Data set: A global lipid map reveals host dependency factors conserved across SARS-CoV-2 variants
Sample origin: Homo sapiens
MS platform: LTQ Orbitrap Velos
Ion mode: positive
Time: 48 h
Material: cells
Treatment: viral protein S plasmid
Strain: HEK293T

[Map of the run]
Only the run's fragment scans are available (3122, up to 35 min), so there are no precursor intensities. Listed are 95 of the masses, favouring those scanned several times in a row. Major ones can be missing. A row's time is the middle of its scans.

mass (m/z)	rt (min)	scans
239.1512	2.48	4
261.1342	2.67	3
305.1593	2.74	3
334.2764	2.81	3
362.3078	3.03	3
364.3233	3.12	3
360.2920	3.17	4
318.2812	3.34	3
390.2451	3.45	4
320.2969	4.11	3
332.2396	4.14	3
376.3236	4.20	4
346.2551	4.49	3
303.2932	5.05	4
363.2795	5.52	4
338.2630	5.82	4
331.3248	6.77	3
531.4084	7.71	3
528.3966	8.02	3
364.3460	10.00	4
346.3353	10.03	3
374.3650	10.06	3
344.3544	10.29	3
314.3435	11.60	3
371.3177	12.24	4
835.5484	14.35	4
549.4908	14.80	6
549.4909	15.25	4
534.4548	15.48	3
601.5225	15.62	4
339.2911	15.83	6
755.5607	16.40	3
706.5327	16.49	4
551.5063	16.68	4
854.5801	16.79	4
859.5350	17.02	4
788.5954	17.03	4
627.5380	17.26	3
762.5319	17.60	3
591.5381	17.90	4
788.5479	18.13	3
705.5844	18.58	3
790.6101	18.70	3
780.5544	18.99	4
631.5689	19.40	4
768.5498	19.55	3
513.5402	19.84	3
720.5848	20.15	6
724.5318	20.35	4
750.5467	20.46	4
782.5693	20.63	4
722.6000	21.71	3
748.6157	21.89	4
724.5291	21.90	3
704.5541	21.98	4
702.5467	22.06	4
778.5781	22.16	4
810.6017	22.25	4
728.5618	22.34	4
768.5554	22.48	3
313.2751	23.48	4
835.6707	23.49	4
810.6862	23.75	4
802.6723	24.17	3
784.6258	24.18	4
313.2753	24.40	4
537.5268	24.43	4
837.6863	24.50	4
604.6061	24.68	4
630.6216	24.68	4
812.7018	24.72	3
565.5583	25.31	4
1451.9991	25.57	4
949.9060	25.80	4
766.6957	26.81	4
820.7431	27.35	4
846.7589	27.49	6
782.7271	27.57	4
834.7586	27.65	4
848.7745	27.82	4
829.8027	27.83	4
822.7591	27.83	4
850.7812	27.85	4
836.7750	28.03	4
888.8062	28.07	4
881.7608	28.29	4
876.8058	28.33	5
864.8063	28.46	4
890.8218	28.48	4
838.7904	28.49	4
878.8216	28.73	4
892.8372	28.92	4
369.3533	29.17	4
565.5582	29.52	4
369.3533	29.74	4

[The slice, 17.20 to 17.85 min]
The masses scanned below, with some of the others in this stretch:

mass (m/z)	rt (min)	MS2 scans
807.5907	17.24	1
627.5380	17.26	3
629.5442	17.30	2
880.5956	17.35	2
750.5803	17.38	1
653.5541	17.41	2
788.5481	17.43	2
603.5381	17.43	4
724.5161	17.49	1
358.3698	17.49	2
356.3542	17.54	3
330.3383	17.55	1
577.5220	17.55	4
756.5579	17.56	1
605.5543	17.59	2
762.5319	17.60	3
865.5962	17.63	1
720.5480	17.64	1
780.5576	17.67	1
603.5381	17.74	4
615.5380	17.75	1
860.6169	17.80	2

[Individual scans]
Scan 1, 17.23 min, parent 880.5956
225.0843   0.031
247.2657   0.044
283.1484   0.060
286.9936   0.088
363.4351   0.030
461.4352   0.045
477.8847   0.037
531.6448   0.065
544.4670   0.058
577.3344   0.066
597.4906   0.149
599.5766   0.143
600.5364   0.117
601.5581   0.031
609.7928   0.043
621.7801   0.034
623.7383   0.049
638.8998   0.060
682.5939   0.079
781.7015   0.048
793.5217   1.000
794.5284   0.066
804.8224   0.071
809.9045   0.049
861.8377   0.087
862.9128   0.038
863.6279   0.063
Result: Best ion formula, uncertain: C45H87NO13P+. A better scan would help confirm this.

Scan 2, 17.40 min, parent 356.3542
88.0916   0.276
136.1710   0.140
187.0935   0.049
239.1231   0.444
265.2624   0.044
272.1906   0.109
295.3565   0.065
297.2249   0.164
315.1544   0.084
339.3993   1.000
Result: Best ion formula, uncertain: C22H46NO2+. Some main peaks are unassigned, so the spectrum may be mixed.

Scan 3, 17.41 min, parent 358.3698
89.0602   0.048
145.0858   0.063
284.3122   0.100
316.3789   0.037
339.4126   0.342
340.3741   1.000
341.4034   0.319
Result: Best ion formula, uncertain: C22H48NO2+. Some main peaks are unassigned, so the spectrum may be mixed.

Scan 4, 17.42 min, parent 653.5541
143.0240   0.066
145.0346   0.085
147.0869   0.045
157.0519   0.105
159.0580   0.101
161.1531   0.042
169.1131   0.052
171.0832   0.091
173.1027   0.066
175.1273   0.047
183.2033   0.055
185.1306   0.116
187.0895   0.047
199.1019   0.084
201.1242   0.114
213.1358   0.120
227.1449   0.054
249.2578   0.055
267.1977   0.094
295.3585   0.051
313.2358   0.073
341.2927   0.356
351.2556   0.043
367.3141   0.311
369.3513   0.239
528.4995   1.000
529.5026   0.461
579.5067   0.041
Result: Ion formula C43H73O4+; adduct and structure open. A better scan would help confirm this. Some main peaks are unassigned, so the spectrum may be mixed.

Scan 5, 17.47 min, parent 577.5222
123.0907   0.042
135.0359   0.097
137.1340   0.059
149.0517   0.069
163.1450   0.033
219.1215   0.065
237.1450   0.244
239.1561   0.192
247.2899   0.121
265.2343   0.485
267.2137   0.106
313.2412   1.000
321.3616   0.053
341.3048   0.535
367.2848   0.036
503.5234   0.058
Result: Best ion formula, uncertain: C37H69O4+. A better scan would help confirm this. Some main peaks are unassigned, so the spectrum may be mixed.

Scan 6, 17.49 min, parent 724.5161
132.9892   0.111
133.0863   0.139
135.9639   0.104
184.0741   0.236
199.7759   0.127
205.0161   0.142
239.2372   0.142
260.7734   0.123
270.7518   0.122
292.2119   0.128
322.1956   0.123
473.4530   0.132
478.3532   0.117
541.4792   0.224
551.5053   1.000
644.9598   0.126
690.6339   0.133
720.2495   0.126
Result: Best ion formula, uncertain: C37H75NO10P+. A better scan would help confirm this. Confidence 0.75.
Fragment ions: m/z 184.0741 C5H15NO4P+ | m/z 541.4792 C33H66O3P+ | m/z 551.5053 C35H67O4+

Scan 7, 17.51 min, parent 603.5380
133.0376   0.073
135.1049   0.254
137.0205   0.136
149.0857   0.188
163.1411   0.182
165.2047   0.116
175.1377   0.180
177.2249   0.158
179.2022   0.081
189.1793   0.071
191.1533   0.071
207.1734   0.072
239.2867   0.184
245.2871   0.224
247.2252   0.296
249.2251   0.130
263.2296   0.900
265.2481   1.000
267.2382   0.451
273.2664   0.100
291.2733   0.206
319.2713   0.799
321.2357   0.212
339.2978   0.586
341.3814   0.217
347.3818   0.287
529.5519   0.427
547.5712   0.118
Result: Best ion formula, uncertain: C39H71O4+. Some main peaks are unassigned, so the spectrum may be mixed.

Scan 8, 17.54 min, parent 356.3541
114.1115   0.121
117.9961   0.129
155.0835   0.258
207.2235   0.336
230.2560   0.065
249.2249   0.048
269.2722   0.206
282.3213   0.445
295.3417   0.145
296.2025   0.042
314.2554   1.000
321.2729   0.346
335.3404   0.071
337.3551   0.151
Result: Likely formula C22H45NO2 ([M+H]+, ion C22H46NO2+).

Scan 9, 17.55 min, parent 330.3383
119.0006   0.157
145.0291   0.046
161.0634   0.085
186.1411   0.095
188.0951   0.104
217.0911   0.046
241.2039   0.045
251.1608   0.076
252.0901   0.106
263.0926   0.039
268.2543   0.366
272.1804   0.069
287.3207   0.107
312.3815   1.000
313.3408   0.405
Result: Best ion formula, uncertain: C20H44NO2+. Some main peaks are unassigned, so the spectrum may be mixed.

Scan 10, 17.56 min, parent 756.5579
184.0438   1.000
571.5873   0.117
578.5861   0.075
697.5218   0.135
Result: Ion formula C42H79NO8P+; adduct and structure open. A better scan would help confirm this. Confidence 0.91.
Fragment ions: m/z 697.5218 C40H74O7P+ loss of C2H5NO

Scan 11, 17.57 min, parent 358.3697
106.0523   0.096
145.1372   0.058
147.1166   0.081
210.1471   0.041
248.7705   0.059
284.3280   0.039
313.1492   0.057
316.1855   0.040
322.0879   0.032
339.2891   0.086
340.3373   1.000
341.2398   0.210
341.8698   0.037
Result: Ion formula C22H48NO2+; adduct and structure open.

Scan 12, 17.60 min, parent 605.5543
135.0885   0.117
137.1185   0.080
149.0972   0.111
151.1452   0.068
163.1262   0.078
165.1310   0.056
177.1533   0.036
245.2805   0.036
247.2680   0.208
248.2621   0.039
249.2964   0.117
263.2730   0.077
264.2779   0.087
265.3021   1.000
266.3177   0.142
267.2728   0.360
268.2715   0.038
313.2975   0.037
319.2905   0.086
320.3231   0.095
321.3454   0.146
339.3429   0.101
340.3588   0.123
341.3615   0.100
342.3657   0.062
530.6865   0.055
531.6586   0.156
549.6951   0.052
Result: Best ion formula, uncertain: C39H73O4+. A better scan would help confirm this. Some main peaks are unassigned, so the spectrum may be mixed.

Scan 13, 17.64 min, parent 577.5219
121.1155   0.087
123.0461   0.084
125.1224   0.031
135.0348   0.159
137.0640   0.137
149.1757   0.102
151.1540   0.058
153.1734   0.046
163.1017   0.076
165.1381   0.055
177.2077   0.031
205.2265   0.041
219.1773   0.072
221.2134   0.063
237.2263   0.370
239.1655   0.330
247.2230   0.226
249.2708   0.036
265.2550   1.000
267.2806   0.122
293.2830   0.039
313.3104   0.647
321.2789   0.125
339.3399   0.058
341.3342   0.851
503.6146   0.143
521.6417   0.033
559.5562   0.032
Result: Ion formula C37H69O4+; adduct and structure open. Some main peaks are unassigned, so the spectrum may be mixed.

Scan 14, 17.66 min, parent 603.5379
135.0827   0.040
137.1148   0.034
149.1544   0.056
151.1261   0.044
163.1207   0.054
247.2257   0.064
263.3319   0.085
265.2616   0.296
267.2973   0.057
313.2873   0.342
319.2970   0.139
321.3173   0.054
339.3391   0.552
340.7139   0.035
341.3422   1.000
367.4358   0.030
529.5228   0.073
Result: Best ion formula, uncertain: C39H71O4+.

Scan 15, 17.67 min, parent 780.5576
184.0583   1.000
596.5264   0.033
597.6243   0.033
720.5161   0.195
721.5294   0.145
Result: Best ion formula, uncertain: C44H79NO8P+. A better scan would help confirm this.

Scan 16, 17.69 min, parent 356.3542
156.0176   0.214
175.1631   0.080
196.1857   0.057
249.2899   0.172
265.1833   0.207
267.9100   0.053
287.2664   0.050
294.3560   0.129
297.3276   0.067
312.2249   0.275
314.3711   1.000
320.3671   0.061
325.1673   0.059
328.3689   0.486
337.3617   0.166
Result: Ion formula C22H46NO2+; adduct and structure open. Some main peaks are unassigned, so the spectrum may be mixed.

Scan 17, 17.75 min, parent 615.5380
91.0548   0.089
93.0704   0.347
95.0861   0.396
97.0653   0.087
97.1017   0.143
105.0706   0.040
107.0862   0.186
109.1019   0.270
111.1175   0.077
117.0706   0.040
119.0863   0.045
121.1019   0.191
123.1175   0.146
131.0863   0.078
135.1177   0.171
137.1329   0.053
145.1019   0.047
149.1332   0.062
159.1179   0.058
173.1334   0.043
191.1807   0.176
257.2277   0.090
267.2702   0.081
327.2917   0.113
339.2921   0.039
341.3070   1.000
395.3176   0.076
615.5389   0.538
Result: Best ion formula, uncertain: C40H71O4+. Confidence 0.87. Likely class: Glycerolipids.
Fragment ions: m/z 91.0548 C7H7+ | m/z 93.0704 C7H9+ | m/z 95.0861 C7H11+ | m/z 97.0653 C6H9O+ | m/z 97.1017 C7H13+ | m/z 107.0862 C8H11+ | m/z 109.1019 C8H13+ | m/z 111.1175 C8H15+ | m/z 119.0863 C9H11+ | m/z 121.1019 C9H13+ | m/z 123.1175 C9H15+ | m/z 131.0863 C10H11+ | m/z 135.1177 C10H15+ | m/z 137.1329 C10H17+ | m/z 145.1019 C11H13+ | m/z 149.1332 C11H17+ | m/z 159.1179 C12H15+ | m/z 173.1334 C13H17+ | m/z 191.1807 C14H23+ | m/z 257.2277 C19H29+ | m/z 267.2702 C18H35O+ | m/z 327.2917 C20H39O3+ | m/z 341.3070 C21H41O3+ | m/z 395.3176 C24H43O4+ | m/z 615.5389 precursor

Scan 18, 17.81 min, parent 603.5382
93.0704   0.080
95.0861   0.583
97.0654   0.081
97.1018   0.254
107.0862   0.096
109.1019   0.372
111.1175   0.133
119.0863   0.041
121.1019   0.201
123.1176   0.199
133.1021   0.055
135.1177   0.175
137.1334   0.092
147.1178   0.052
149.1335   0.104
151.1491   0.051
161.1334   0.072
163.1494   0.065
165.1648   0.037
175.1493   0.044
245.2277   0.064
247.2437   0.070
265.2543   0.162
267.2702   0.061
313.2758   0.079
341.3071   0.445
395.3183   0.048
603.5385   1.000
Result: Likely formula C39H72O5 ([M+H-H2O]+, ion C39H71O4+). Confidence 0.89. Likely class: Glycerolipids.
Fragment ions: m/z 93.0704 C7H9+ | m/z 95.0861 C7H11+ | m/z 97.0654 C6H9O+ | m/z 97.1018 C7H13+ | m/z 107.0862 C8H11+ | m/z 109.1019 C8H13+ | m/z 111.1175 C8H15+ | m/z 119.0863 C9H11+ | m/z 121.1019 C9H13+ | m/z 123.1176 C9H15+ | m/z 133.1021 C10H13+ | m/z 135.1177 C10H15+ | m/z 137.1334 C10H17+ | m/z 147.1178 C11H15+ | m/z 149.1335 C11H17+ | m/z 151.1491 C11H19+ | m/z 161.1334 C12H17+ | m/z 163.1494 C12H19+ | m/z 165.1648 C12H21+ | m/z 175.1493 C13H19+ | m/z 245.2277 C18H29+ | m/z 247.2437 C18H31+ | m/z 265.2543 C18H33O+ | m/z 267.2702 C18H35O+ | m/z 313.2758 C19H37O3+ | m/z 341.3071 C21H41O3+ | m/z 395.3183 C24H43O4+ | m/z 603.5385 precursor

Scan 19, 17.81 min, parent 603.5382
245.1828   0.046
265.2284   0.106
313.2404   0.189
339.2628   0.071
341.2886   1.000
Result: Best ion formula, uncertain: C39H71O4+. A better scan would help confirm this. Some main peaks are unassigned, so the spectrum may be mixed.

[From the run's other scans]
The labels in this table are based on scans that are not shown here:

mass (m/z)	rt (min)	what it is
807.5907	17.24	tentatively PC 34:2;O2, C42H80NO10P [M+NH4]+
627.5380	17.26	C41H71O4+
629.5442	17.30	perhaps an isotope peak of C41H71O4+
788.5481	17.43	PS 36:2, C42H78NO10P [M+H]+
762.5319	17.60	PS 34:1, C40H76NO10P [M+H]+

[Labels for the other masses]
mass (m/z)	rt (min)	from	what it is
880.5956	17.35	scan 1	tentatively C45H87NO13P+
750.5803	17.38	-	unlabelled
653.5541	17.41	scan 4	probably C43H73O4+ (the spectrum may be mixed)
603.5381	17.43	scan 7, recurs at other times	tentatively C39H71O4+ (the spectrum may be mixed) (perhaps background, or a peak's tail)
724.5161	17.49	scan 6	tentatively C37H75NO10P+
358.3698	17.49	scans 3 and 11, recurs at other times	tentatively C22H48NO2+ (the spectrum may be mixed) (perhaps background, or a peak's tail)
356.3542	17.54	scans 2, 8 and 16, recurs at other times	probably C22H45NO2 [M+H]+ (perhaps background, or a peak's tail)
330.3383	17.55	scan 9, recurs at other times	tentatively C20H44NO2+ (the spectrum may be mixed) (perhaps background, or a peak's tail)
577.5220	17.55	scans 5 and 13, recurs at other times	tentatively C37H69O4+ (the spectrum may be mixed) (perhaps background, or a peak's tail)
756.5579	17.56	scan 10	probably C42H79NO8P+
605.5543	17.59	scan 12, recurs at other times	tentatively C39H73O4+ (the spectrum may be mixed) (perhaps background, or a peak's tail)
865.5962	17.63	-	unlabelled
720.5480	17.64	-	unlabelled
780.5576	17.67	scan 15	tentatively C44H79NO8P+
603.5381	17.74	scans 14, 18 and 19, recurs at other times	probably C39H72O5 [M+H-H2O]+ (perhaps background, or a peak's tail)
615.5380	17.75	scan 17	tentatively C40H71O4+
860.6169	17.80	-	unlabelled